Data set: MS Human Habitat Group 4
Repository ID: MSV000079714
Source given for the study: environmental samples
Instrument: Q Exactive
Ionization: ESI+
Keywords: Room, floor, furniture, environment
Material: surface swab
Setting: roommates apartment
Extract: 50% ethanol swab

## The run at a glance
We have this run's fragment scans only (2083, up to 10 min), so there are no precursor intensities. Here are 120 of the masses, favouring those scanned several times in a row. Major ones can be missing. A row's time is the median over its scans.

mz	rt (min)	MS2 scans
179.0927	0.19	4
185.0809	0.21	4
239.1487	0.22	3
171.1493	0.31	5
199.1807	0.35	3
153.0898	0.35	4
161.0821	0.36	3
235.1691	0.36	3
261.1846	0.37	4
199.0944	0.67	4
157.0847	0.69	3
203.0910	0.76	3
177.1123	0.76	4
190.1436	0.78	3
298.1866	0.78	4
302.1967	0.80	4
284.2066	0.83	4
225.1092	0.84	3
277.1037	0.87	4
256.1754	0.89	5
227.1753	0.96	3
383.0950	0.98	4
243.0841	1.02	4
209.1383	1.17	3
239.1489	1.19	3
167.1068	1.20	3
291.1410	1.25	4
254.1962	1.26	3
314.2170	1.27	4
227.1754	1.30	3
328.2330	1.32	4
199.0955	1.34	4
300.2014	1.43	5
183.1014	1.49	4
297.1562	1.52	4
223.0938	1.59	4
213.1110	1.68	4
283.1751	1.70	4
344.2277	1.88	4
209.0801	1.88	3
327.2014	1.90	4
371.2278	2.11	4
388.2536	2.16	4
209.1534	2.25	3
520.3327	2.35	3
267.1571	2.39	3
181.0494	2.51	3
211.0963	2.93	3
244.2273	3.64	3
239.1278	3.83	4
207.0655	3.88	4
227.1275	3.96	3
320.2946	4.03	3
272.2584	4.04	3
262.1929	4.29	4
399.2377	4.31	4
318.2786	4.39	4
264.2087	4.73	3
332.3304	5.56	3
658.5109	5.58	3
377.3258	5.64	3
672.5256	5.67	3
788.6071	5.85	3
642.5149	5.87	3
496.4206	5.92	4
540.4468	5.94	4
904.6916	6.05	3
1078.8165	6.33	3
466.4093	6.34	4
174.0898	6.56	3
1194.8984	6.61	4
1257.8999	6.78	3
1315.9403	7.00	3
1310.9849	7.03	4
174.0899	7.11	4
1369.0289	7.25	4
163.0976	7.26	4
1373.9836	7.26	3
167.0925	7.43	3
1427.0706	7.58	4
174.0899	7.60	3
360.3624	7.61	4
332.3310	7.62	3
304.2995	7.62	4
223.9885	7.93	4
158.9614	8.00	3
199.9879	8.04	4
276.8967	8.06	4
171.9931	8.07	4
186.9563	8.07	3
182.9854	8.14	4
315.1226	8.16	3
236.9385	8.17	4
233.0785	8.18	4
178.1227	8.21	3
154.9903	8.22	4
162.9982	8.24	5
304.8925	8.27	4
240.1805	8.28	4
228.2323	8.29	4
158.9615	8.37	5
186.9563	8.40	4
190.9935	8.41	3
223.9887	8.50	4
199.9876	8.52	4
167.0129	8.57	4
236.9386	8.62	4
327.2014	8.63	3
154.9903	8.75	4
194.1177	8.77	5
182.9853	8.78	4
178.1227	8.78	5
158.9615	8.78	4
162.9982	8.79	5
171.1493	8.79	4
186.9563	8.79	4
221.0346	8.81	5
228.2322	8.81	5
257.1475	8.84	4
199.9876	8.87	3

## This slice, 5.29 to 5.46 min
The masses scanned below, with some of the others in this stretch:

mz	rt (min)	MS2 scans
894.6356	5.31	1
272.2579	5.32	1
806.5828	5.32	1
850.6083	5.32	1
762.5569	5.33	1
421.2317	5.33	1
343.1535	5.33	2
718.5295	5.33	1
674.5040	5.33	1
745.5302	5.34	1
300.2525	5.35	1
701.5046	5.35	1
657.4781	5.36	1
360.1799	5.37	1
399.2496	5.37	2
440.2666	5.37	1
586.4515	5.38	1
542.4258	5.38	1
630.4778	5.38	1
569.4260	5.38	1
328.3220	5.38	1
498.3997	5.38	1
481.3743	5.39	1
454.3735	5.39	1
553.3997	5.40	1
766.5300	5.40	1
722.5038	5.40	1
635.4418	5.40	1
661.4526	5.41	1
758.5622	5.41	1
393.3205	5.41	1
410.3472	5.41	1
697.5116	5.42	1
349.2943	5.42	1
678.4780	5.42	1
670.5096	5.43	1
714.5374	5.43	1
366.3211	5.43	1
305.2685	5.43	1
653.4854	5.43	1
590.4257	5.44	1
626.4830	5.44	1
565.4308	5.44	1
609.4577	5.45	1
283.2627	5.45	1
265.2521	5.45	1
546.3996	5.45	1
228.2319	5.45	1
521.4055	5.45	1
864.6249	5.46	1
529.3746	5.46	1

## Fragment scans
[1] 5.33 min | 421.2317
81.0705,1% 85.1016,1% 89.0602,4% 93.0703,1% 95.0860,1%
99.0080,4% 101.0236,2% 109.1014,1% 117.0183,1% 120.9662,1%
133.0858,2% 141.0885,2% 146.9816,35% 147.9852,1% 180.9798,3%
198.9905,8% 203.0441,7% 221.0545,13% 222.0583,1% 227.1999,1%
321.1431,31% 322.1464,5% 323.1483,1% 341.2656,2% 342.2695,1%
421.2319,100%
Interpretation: C18H39O7P, seen as [M+Na]+. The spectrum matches Tri(butoxyethyl)phosphate, CCCCOCCOP(=O)(OCCOCCCC)OCCOCCCC (MSI level 2).
Peak assignments:
  m/z 141.0885 C6H14NaO2+
  m/z 146.9816 C2H5NaO4P+
  m/z 203.0441 C6H13NaO4P+
  m/z 221.0545 C6H15NaO5P+
  m/z 321.1431 C12H27NaO6P+
  m/z 421.2319 precursor

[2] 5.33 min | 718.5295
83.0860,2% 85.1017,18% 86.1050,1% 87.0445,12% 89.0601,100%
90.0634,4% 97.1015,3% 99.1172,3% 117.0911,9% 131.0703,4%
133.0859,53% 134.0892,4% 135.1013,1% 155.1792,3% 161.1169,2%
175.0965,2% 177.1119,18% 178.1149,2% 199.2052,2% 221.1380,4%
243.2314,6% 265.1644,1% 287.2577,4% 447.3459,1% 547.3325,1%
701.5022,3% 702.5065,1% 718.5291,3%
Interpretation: Ion C35H76NO13+, likely [M+NH4]+ of C35H72O13; structure open. Likely class: Organooxygen compounds.
Peak assignments:
  m/z 85.1017 C6H13+
  m/z 87.0445 C4H7O2+
  m/z 89.0601 C4H9O2+
  m/z 117.0911 C6H13O2+
  m/z 177.1119 C8H17O4+
  m/z 243.2314 C15H31O2+
  m/z 718.5291 precursor
Ranked candidates for C35H72O13 [M+NH4]+:
  0.48 CCCCCCCCCCCOCCOCCOCCOCCOCCOCCOCCOCCOCCOCCOCCOCCO
  0.52 something else

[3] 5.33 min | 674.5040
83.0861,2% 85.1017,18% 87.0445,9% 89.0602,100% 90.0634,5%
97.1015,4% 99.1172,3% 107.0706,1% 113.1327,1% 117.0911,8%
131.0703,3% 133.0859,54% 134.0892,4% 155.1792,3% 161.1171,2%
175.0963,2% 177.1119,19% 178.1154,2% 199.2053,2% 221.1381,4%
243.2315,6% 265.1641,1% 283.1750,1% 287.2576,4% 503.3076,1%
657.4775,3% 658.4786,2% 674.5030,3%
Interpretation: Ion C33H72NO12+, likely [M+NH4]+ of C33H68O12; structure open.
Peak assignments:
  m/z 85.1017 C6H13+
  m/z 87.0445 C4H7O2+
  m/z 89.0602 C4H9O2+
  m/z 117.0911 C6H13O2+
  m/z 177.1119 C8H17O4+
  m/z 243.2315 C15H31O2+
  m/z 674.5030 precursor
Ranked candidates for C33H68O12 [M+NH4]+:
  0.55 CCCCCCCCCCCOCCOCCOCCOCCOCCOCCOCCOCCOCCOCCOCCO
  0.45 something else

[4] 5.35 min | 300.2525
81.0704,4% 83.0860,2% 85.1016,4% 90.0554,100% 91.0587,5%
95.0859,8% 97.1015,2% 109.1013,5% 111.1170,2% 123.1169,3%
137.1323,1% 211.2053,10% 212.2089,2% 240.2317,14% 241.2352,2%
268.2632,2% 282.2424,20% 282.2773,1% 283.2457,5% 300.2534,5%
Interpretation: Ion C17H34NO3+, likely [M+H]+ of C17H33NO3; structure open.
Peak assignments:
  m/z 81.0704 C6H9+
  m/z 85.1016 C6H13+
  m/z 90.0554 C3H8NO2+
  m/z 95.0859 C7H11+
  m/z 109.1013 C8H13+
  m/z 211.2053 C14H27O+
  m/z 240.2317 C15H30NO+
  m/z 282.2424 C17H32NO2+
  m/z 300.2534 precursor
Ranked candidates for C17H33NO3 [M+H]+:
  0.38 3-(tetradecanoylamino)propanoic acid, CCCCCCCCCCCCCC(=O)NCCC(=O)O
  0.62 something else

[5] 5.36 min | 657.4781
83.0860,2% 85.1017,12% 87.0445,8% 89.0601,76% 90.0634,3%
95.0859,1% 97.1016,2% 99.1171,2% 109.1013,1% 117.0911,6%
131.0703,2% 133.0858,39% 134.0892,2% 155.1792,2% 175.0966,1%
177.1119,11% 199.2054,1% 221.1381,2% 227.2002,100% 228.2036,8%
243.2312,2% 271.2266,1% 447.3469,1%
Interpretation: Appears at about the same time as scan 3, and together they fit one molecule, C33H68O12, as [M+NH4]+ there and [M+H]+ here. Tentatively CCCCCCCCCCCOCCOCCOCCOCCOCCOCCOCCOCCOCCOCCOCCO or a related isomer (C33H68O12, [M+H]+).
Peak assignments:
  m/z 85.1017 C6H13+
  m/z 87.0445 C4H7O2+
  m/z 89.0601 C4H9O2+
  m/z 117.0911 C6H13O2+
  m/z 177.1119 C8H17O4+
  m/z 227.2002 C14H27O2+

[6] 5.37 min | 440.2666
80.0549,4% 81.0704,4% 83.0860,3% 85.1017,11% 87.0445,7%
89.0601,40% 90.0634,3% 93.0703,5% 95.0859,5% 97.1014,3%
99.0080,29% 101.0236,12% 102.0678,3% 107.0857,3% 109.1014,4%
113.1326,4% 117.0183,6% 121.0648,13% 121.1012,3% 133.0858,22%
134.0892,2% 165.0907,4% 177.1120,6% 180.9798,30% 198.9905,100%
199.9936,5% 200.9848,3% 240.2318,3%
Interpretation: Ion C20H42NO7S+, likely [M+NH4]+ of C20H38O7S; structure open.
Peak assignments:
  m/z 85.1017 C6H13+
  m/z 87.0445 C4H7O2+
  m/z 89.0601 C4H9O2+
  m/z 93.0703 C7H9+
  m/z 95.0859 C7H11+
  m/z 99.0080 C4H3O3+
  m/z 101.0236 C4H5O3+
  m/z 113.1326 C8H17+
  m/z 117.0183 C4H5O4+
  m/z 121.0648 C8H9O+
  m/z 177.1120 C8H17O4+
  m/z 180.9798 C4H5O6S+
  m/z 198.9905 C4H7O7S+
Ranked candidates for C20H38O7S [M+NH4]+:
  0.07 Docusate, CCCCC(CC)COC(=O)CC(C(=O)OCC(CC)CCCC)S(=O)(=O)O
  0.03 4-(5,8-diethyldodecan-6-yloxy)-4-oxo-3-sulfobutanoic acid, CCCCC(CC)CC(OC(=O)C(CC(=O)O)S(=O)(=O)O)C(CC)CCCC
  0.03 CCCCCC(C)(C)OC(=O)CC(C(=O)OC(C)(C)CCCCC)S(=O)(=O)O
  0.87 something else

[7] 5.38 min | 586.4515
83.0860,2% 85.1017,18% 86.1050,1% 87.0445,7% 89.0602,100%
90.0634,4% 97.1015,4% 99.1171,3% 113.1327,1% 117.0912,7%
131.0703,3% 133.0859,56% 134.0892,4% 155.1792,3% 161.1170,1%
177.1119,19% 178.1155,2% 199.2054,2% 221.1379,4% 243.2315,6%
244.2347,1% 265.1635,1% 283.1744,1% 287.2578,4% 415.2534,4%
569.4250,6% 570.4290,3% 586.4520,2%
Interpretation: Tentatively CCCCCCCCCCCOCCOCCOCCOCCOCCOCCOCCOCCOCCO or a related isomer (C29H60O10, [M+NH4]+).
Peak assignments:
  m/z 85.1017 C6H13+
  m/z 87.0445 C4H7O2+
  m/z 89.0602 C4H9O2+
  m/z 117.0912 C6H13O2+
  m/z 177.1119 C8H17O4+
  m/z 221.1379 C10H21O5+
  m/z 243.2315 C15H31O2+
  m/z 287.2578 C17H35O3+
  m/z 569.4250 C29H61O10+
  m/z 586.4520 precursor

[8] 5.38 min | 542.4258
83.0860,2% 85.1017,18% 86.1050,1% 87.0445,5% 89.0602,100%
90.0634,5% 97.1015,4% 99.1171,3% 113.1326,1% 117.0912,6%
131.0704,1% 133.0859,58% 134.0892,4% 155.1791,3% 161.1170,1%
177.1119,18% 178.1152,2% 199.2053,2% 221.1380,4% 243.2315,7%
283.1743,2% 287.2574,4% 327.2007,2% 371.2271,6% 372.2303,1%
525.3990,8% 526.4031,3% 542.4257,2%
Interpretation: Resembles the [M+NH4]+ spectrum of Polidocanol (CCCCCCCCCCCCOCCOCCOCCOCCOCCOCCOCCOCCOCCO, m/z 600.4681); the precursor differs by -C3H6O. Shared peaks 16, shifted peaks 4. Formula C27H56O9, [M+NH4]+. Treat the relationship as a lead only.
Peak assignments:
  m/z 83.0860 C6H11+
  m/z 85.1017 C6H13+
  m/z 87.0445 C4H7O2+
  m/z 89.0602 C4H9O2+
  m/z 97.1015 C7H13+
  m/z 99.1171 C7H15+
  m/z 113.1326 C8H17+
  m/z 117.0912 C6H13O2+
  m/z 131.0704 C6H11O3+
  m/z 155.1791 C11H23+
  m/z 161.1170 C8H17O3+
  m/z 177.1119 C8H17O4+
  m/z 199.2053 C13H27O+
  m/z 221.1380 C10H21O5+
  m/z 243.2315 C15H31O2+
  m/z 283.1743 C12H27O7+
  m/z 327.2007 C14H31O8+
  m/z 371.2271 C16H35O9+
  m/z 525.3990 C27H57O9+
  m/z 542.4257 precursor

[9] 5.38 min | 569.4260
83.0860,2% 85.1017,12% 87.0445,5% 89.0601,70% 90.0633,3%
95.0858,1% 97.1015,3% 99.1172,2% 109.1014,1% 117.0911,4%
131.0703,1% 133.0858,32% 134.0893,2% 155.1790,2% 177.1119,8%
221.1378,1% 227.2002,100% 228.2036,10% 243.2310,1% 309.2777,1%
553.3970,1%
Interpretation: Comes out with scan 7, and the two masses fit one molecule, C29H60O10, as [M+NH4]+ there and [M+H]+ here. The ion is then C29H61O10+.
Peak assignments:
  m/z 85.1017 C6H13+
  m/z 87.0445 C4H7O2+
  m/z 89.0601 C4H9O2+
  m/z 177.1119 C8H17O4+
  m/z 227.2002 C14H27O2+

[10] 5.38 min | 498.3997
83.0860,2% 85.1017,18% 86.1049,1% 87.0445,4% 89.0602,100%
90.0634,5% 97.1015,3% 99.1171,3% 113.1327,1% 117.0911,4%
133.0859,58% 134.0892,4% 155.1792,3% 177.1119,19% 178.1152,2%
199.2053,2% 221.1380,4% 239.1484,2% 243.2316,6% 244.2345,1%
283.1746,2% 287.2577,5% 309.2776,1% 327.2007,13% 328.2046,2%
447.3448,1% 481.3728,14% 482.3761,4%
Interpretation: Tentatively CCCCCCCCCCCOCCOCCOCCOCCOCCOCCOCCO or a related isomer (C25H52O8, [M+NH4]+).
Peak assignments:
  m/z 85.1017 C6H13+
  m/z 89.0602 C4H9O2+
  m/z 117.0911 C6H13O2+
  m/z 177.1119 C8H17O4+
  m/z 243.2316 C15H31O2+
  m/z 327.2007 C14H31O8+
  m/z 481.3728 C25H53O8+

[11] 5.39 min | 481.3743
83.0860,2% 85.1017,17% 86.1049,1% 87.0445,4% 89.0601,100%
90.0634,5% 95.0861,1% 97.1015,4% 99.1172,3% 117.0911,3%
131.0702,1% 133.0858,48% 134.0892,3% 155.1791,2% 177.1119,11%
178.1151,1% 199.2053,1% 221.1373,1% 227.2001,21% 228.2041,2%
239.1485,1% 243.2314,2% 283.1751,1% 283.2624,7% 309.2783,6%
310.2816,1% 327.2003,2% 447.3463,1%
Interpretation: Elutes with scan 10, and the two masses fit one molecule, C25H52O8, as [M+NH4]+ there and [M+H]+ here. That would make the ion C25H53O8+.
Peak assignments:
  m/z 85.1017 C6H13+
  m/z 87.0445 C4H7O2+
  m/z 89.0601 C4H9O2+
  m/z 177.1119 C8H17O4+
  m/z 227.2001 C14H27O2+
Ranked candidates for C25H52O8 [M+H]+:
  0.34 CCCCCCCCCCCOCCOCCOCCOCCOCCOCCOCCO
  0.66 something else

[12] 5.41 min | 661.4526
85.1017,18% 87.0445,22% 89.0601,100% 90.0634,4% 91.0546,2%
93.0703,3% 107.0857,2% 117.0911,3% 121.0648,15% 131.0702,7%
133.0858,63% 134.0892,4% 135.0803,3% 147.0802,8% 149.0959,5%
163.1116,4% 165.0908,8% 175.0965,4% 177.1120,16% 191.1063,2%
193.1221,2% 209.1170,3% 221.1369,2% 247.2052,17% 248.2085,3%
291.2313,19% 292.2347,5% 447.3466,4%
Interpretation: Tentatively CCCCCCCCCc1ccc(OCCOCCOCCOCCOCCOCCOCCOCCOCCOCCO)cc1 or a related isomer (C35H64O11, [M+H]+). Likely class: Phenol ethers.
Peak assignments:
  m/z 85.1017 C6H13+
  m/z 87.0445 C4H7O2+
  m/z 89.0601 C4H9O2+
  m/z 121.0648 C8H9O+
  m/z 131.0702 C6H11O3+
  m/z 147.0802 C10H11O+
  m/z 149.0959 C10H13O+
  m/z 165.0908 C10H13O2+
  m/z 177.1120 C8H17O4+
  m/z 247.2052 C17H27O+
  m/z 291.2313 C19H31O2+
Ranked candidates for C35H64O11 [M+H]+:
  0.28 CCCCCCCCCc1ccc(OCCOCCOCCOCCOCCOCCOCCOCCOCCOCCO)cc1
  0.07 CC(C)C(C)CC(C)(C)c1ccc(OCCOCCOCCOCCOCCOCCOCCOCCOCCOCCO)cc1
  0.03 CCCCCCC(C)(C)c1ccc(OCCOCCOCCOCCOCCOCCOCCOCCOCCOCCO)cc1
  0.03 CCC(C)CCC(CC)c1ccc(OCCOCCOCCOCCOCCOCCOCCOCCOCCOCCO)cc1
  0.03 CC(C)CCCCCCc1ccc(OCCOCCOCCOCCOCCOCCOCCOCCOCCOCCO)cc1
  0.56 something else

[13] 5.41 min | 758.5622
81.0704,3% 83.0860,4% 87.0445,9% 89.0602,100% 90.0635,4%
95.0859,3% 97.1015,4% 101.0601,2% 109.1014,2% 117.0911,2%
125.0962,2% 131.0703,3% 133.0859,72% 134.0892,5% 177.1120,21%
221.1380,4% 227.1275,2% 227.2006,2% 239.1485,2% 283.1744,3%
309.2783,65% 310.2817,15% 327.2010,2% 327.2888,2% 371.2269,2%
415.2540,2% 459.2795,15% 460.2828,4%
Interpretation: Best ion formula, uncertain: C38H80NO13+.
Peak assignments:
  m/z 83.0860 C6H11+
  m/z 87.0445 C4H7O2+
  m/z 89.0602 C4H9O2+
  m/z 97.1015 C7H13+
  m/z 177.1120 C8H17O4+
  m/z 221.1380 C10H21O5+
  m/z 309.2783 C20H37O2+
  m/z 459.2795 C20H43O11+

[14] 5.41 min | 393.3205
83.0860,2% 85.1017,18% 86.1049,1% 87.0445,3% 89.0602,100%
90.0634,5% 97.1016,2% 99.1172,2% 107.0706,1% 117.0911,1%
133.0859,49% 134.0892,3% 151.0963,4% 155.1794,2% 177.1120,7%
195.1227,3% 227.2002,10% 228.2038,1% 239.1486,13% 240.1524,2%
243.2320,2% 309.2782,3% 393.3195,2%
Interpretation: Tentatively 2-[2-[2-[2-(2-undecoxyethoxy)ethoxy]ethoxy]ethoxy]ethanol, CCCCCCCCCCCOCCOCCOCCOCCOCCO or a related isomer (C21H44O6, [M+H]+).
Peak assignments:
  m/z 85.1017 C6H13+
  m/z 239.1486 C10H23O6+
  m/z 393.3195 precursor

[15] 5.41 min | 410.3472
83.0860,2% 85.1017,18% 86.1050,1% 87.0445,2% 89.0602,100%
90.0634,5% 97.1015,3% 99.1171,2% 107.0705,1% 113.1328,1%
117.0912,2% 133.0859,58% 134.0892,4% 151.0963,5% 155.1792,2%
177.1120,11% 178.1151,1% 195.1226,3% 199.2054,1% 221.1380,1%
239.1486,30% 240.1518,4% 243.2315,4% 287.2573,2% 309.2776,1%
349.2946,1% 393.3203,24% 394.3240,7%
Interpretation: Comes out with scan 14, and together they fit one molecule, C21H44O6, as [M+H]+ there and [M+NH4]+ here. Tentatively 2-[2-[2-[2-(2-undecoxyethoxy)ethoxy]ethoxy]ethoxy]ethanol, CCCCCCCCCCCOCCOCCOCCOCCOCCO or a related isomer (C21H44O6, [M+NH4]+).
Peak assignments:
  m/z 85.1017 C6H13+
  m/z 151.0963 C6H15O4+
  m/z 239.1486 C10H23O6+
  m/z 393.3203 C21H45O6+

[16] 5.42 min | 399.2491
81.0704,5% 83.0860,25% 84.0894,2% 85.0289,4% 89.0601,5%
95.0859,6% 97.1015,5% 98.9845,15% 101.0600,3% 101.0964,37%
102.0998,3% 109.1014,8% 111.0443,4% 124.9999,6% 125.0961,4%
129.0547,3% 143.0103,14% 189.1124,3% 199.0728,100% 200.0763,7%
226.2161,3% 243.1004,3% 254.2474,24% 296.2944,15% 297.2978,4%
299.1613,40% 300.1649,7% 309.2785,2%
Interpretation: Elutes with scan 1, and the two masses fit one molecule, C18H39O7P, as [M+Na]+ there and [M+H]+ here. Formula C18H39O7P, ion [M+H]+. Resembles Tri(butoxyethyl)phosphate (CCCCOCCOP(=O)(OCCOCCCC)OCCOCCCC) but not peak for peak; possibly an isomer.
Peak assignments:
  m/z 83.0860 C6H11+
  m/z 98.9845 H4O4P+
  m/z 101.0964 C6H13O+
  m/z 124.9999 C2H6O4P+
  m/z 143.0103 C2H8O5P+
  m/z 199.0728 C6H16O5P+
  m/z 243.1004 C8H20O6P+
  m/z 299.1613 C12H28O6P+

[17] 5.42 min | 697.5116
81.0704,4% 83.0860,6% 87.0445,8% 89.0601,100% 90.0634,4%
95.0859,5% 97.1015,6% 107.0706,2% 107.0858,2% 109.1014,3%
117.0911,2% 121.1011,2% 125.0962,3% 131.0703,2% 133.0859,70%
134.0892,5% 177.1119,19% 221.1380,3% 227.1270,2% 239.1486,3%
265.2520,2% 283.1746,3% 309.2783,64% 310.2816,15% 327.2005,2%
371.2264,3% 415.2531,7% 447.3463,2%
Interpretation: Best ion formula, uncertain: C36H73O12+. Another ion of the same compound would help confirm this.
Peak assignments:
  m/z 81.0704 C6H9+
  m/z 83.0860 C6H11+
  m/z 87.0445 C4H7O2+
  m/z 89.0601 C4H9O2+
  m/z 95.0859 C7H11+
  m/z 97.1015 C7H13+
  m/z 177.1119 C8H17O4+
  m/z 309.2783 C20H37O2+
  m/z 415.2531 C18H39O10+

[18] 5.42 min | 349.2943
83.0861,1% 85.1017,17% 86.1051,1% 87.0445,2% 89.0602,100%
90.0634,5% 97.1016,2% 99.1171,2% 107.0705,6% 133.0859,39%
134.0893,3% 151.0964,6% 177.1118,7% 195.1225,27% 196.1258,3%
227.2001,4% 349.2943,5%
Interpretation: Composition C19H41O5+; not identified further. Likely class: Organooxygen compounds.
Peak assignments:
  m/z 85.1017 C6H13+
  m/z 107.0705 C4H11O3+
  m/z 151.0964 C6H15O4+
  m/z 195.1225 C8H19O5+
  m/z 349.2943 precursor

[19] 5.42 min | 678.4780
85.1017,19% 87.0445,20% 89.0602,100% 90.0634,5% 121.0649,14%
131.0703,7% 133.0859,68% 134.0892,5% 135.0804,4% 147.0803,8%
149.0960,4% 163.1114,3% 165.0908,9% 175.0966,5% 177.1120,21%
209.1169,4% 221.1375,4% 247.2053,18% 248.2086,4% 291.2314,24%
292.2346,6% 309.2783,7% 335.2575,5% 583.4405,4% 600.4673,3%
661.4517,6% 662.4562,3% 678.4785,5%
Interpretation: Elutes with scan 12, and together they fit one molecule, C35H64O11, as [M+H]+ there and [M+NH4]+ here. Tentatively CCCCCCCCCc1ccc(OCCOCCOCCOCCOCCOCCOCCOCCOCCOCCO)cc1 or a related isomer (C35H64O11, [M+NH4]+). Likely class: Phenol ethers.
Peak assignments:
  m/z 85.1017 C6H13+
  m/z 87.0445 C4H7O2+
  m/z 89.0602 C4H9O2+
  m/z 121.0649 C8H9O+
  m/z 131.0703 C6H11O3+
  m/z 147.0803 C10H11O+
  m/z 149.0960 C10H13O+
  m/z 165.0908 C10H13O2+
  m/z 175.0966 C8H15O4+
  m/z 177.1120 C8H17O4+
  m/z 247.2053 C17H27O+
  m/z 291.2314 C19H31O2+
  m/z 309.2783 C20H37O2+
  m/z 335.2575 C21H35O3+
  m/z 661.4517 C35H65O11+
  m/z 678.4785 precursor
Ranked candidates for C35H64O11 [M+NH4]+:
  0.18 CCCCCCCCCc1ccc(OCCOCCOCCOCCOCCOCCOCCOCCOCCOCCO)cc1
  0.14 CCCCCCC(C)(C)c1ccc(OCCOCCOCCOCCOCCOCCOCCOCCOCCOCCO)cc1
  0.06 CC(C)CC(C)CC(C)c1ccc(OCCOCCOCCOCCOCCOCCOCCOCCOCCOCCO)cc1
  0.62 something else

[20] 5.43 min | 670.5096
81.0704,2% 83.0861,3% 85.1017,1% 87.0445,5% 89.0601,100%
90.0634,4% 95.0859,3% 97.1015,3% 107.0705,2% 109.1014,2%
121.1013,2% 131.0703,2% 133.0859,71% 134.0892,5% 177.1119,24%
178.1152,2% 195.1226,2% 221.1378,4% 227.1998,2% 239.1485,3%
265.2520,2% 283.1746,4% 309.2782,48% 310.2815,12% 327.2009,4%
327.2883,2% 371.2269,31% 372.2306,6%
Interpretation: Ion C34H72NO11+, likely [M+NH4]+ of C34H68O11; structure open.
Peak assignments:
  m/z 87.0445 C4H7O2+
  m/z 89.0601 C4H9O2+
  m/z 177.1119 C8H17O4+
  m/z 283.1746 C12H27O7+
  m/z 309.2782 C20H37O2+
  m/z 371.2269 C16H35O9+

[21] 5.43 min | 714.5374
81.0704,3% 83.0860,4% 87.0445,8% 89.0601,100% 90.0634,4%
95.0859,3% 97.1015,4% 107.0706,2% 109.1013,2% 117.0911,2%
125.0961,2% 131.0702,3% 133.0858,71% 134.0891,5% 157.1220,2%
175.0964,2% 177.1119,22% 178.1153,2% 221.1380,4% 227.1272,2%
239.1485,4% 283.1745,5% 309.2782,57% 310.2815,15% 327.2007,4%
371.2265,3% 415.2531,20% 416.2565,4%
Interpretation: Tentative formulas, best first: C36H76NO12+ 0.10. Fragments with one fitting formula: 89.0601 C4H9O2+, 87.0445 C4H7O2+. Possible markers: 89.0601 (polyethylene glycol unit).

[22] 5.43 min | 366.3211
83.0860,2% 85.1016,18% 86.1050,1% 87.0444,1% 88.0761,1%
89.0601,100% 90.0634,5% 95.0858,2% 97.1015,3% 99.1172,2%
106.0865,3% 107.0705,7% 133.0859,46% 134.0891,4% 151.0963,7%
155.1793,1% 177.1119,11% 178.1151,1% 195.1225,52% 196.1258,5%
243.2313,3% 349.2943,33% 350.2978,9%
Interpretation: Ion C19H44NO5+, likely [M+NH4]+ of C19H40O5; structure open.
Peak assignments:
  m/z 85.1016 C6H13+
  m/z 107.0705 C4H11O3+
  m/z 151.0963 C6H15O4+
  m/z 195.1225 C8H19O5+
  m/z 349.2943 C19H41O5+
Ranked candidates for C19H40O5 [M+NH4]+:
  0.49 2-[2-[2-(2-undecoxyethoxy)ethoxy]ethoxy]ethanol, CCCCCCCCCCCOCCOCCOCCOCCO
  0.51 something else

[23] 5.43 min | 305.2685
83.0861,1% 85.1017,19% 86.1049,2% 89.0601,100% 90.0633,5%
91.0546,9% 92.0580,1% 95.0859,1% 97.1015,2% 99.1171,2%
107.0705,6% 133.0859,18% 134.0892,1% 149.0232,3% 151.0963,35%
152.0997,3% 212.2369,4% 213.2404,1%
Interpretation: Tentatively 2-[2-(2-undecoxyethoxy)ethoxy]ethanol, CCCCCCCCCCCOCCOCCOCCO or a related isomer (C17H36O4, [M+H]+).
Peak assignments:
  m/z 85.1017 C6H13+
  m/z 91.0546 C7H7+
  m/z 107.0705 C4H11O3+
  m/z 151.0963 C6H15O4+

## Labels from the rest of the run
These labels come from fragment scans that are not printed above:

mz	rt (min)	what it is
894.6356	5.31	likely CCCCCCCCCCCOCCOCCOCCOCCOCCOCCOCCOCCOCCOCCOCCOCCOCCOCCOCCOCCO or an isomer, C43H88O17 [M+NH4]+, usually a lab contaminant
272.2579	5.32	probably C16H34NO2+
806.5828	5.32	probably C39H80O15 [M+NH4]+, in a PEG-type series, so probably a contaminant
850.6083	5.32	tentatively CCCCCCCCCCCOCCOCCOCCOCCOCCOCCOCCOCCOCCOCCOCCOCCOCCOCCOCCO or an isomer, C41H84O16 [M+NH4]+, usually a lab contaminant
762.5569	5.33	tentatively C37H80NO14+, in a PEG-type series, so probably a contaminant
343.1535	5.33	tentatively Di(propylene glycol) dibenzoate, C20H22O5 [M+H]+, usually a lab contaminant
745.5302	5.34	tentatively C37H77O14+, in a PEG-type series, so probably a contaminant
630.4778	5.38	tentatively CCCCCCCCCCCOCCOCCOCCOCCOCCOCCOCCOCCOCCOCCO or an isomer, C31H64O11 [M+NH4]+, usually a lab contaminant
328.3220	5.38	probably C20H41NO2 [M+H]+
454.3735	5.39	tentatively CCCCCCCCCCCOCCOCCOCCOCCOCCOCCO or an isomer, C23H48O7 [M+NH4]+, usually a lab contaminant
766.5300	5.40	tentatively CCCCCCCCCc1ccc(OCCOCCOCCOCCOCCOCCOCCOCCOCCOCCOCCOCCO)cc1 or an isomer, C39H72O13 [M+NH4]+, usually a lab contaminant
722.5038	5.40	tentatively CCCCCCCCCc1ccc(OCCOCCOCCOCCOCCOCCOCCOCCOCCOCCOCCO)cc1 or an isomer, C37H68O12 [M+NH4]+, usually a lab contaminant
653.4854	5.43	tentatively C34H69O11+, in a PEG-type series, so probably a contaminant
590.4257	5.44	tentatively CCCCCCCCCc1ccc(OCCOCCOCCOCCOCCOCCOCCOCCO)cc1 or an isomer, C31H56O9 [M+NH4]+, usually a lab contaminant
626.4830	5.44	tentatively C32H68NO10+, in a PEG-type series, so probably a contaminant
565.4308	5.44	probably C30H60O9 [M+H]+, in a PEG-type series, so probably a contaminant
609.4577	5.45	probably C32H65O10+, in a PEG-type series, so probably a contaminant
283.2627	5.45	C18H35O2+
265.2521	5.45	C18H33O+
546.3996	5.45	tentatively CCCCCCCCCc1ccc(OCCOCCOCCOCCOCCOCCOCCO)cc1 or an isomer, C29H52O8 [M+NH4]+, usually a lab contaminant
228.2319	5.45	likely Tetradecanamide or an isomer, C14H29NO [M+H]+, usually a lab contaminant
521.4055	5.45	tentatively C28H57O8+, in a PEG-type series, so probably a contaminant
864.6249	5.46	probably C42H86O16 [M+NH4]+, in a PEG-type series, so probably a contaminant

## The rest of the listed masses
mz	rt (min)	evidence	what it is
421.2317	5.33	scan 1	putatively Tri(butoxyethyl)phosphate, C18H39O7P [M+Na]+, usually a lab contaminant
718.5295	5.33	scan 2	probably C35H72O13 [M+NH4]+, in a PEG-type series, so probably a contaminant
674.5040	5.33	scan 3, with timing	probably [M+NH4]+ of the molecule that gives 657.4781 (C33H68O12), usually a lab contaminant
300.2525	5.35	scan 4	probably C17H33NO3 [M+H]+
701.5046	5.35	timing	probably [M+H]+ of the molecule that gives 718.5295 (C35H72O13), in a PEG-type series, so probably a contaminant
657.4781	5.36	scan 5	tentatively CCCCCCCCCCCOCCOCCOCCOCCOCCOCCOCCOCCOCCOCCOCCO or an isomer, C33H68O12 [M+H]+, usually a lab contaminant
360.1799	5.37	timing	probably [M+NH4]+ of the molecule that gives 343.1535 (tentatively Di(propylene glycol) dibenzoate), usually a lab contaminant
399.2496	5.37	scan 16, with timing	probably [M+H]+ of the molecule that gives 421.2317 (putatively Tri(butoxyethyl)phosphate), usually a lab contaminant
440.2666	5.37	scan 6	probably C20H38O7S [M+NH4]+
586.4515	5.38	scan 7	tentatively CCCCCCCCCCCOCCOCCOCCOCCOCCOCCOCCOCCOCCO or an isomer, C29H60O10 [M+NH4]+, usually a lab contaminant
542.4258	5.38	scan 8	probably C27H56O9 [M+NH4]+, in a PEG-type series, so probably a contaminant
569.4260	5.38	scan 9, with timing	probably [M+H]+ of the molecule that gives 586.4515 (tentatively CCCCCCCCCCCOCCOCCOCCOCCOCCOCCOCCOCCOCCO or an isomer), usually a lab contaminant
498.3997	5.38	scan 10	tentatively CCCCCCCCCCCOCCOCCOCCOCCOCCOCCOCCO or an isomer, C25H52O8 [M+NH4]+, usually a lab contaminant
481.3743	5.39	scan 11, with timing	probably [M+H]+ of the molecule that gives 498.3997 (tentatively CCCCCCCCCCCOCCOCCOCCOCCOCCOCCOCCO or an isomer), usually a lab contaminant
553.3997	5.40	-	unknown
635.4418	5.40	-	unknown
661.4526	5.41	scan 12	tentatively CCCCCCCCCc1ccc(OCCOCCOCCOCCOCCOCCOCCOCCOCCOCCO)cc1 or an isomer, C35H64O11 [M+H]+, usually a lab contaminant
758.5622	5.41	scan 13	tentatively C38H80NO13+, in a PEG-type series, so probably a contaminant
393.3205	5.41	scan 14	tentatively 2-[2-[2-[2-(2-undecoxyethoxy)ethoxy]ethoxy]ethoxy]ethanol or an isomer, C21H44O6 [M+H]+, usually a lab contaminant
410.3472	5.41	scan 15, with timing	probably [M+NH4]+ of the molecule that gives 393.3205 (C21H44O6), usually a lab contaminant
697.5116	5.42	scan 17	tentatively C36H73O12+, in a PEG-type series, so probably a contaminant
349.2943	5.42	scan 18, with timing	probably [M+H]+ of the molecule that gives 366.3211 (C19H40O5), in a PEG-type series, so probably a contaminant
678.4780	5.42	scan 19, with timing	probably [M+NH4]+ of the molecule that gives 661.4526 (C35H64O11), usually a lab contaminant
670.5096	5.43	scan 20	probably C34H68O11 [M+NH4]+, in a PEG-type series, so probably a contaminant
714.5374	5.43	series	likely a PEG-type polymer or detergent, in a series 44.026 Da apart in neutral mass
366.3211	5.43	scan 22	probably C19H40O5 [M+NH4]+, in a PEG-type series, so probably a contaminant
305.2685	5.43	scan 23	tentatively 2-[2-(2-undecoxyethoxy)ethoxy]ethanol or an isomer, C17H36O4 [M+H]+, usually a lab contaminant
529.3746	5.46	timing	probably [M+H]+ of the molecule that gives 546.3996 (tentatively CCCCCCCCCc1ccc(OCCOCCOCCOCCOCCOCCOCCO)cc1 or an isomer), usually a lab contaminant

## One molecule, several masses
- At 5.33 min, 2 masses probably come from one molecule, putatively Tri(butoxyethyl)phosphate (C18H39O7P), usually a lab contaminant: 421.2317 [M+Na]+ and 399.2496 [M+H]+.
- At 5.33 min, 2 masses probably come from one molecule, tentatively Di(propylene glycol) dibenzoate (C20H22O5), usually a lab contaminant: 343.1535 [M+H]+ and 360.1799 [M+NH4]+.
- At 5.33 min, 2 masses probably come from one molecule, C35H72O13, in a PEG-type series, so probably a contaminant: 718.5295 [M+NH4]+ and 701.5046 [M+H]+.
- At 5.36 min, 2 masses probably come from one molecule, tentatively CCCCCCCCCCCOCCOCCOCCOCCOCCOCCOCCOCCOCCOCCOCCO or an isomer (C33H68O12), usually a lab contaminant: 657.4781 [M+H]+ and 674.5040 [M+NH4]+.
- At 5.38 min, 2 masses probably come from one molecule, tentatively CCCCCCCCCCCOCCOCCOCCOCCOCCOCCOCCOCCOCCO or an isomer (C29H60O10), usually a lab contaminant: 586.4515 [M+NH4]+ and 569.4260 [M+H]+.
- At 5.38 min, 2 masses probably come from one molecule, tentatively CCCCCCCCCCCOCCOCCOCCOCCOCCOCCOCCO or an isomer (C25H52O8), usually a lab contaminant: 498.3997 [M+NH4]+ and 481.3743 [M+H]+.
- At 5.41 min, 2 masses probably come from one molecule, tentatively CCCCCCCCCc1ccc(OCCOCCOCCOCCOCCOCCOCCOCCOCCOCCO)cc1 or an isomer (C35H64O11), usually a lab contaminant: 661.4526 [M+H]+ and 678.4780 [M+NH4]+.
- At 5.41 min, 2 masses probably come from one molecule, tentatively 2-[2-[2-[2-(2-undecoxyethoxy)ethoxy]ethoxy]ethoxy]ethanol or an isomer (C21H44O6), usually a lab contaminant: 393.3205 [M+H]+ and 410.3472 [M+NH4]+.
- At 5.43 min, 2 masses probably come from one molecule, C19H40O5, in a PEG-type series, so probably a contaminant: 366.3211 [M+NH4]+ and 349.2943 [M+H]+.
- At 5.45 min, 2 masses probably come from one molecule, tentatively CCCCCCCCCc1ccc(OCCOCCOCCOCCOCCOCCOCCO)cc1 or an isomer (C29H52O8), usually a lab contaminant: 546.3996 [M+NH4]+ and 529.3746 [M+H]+.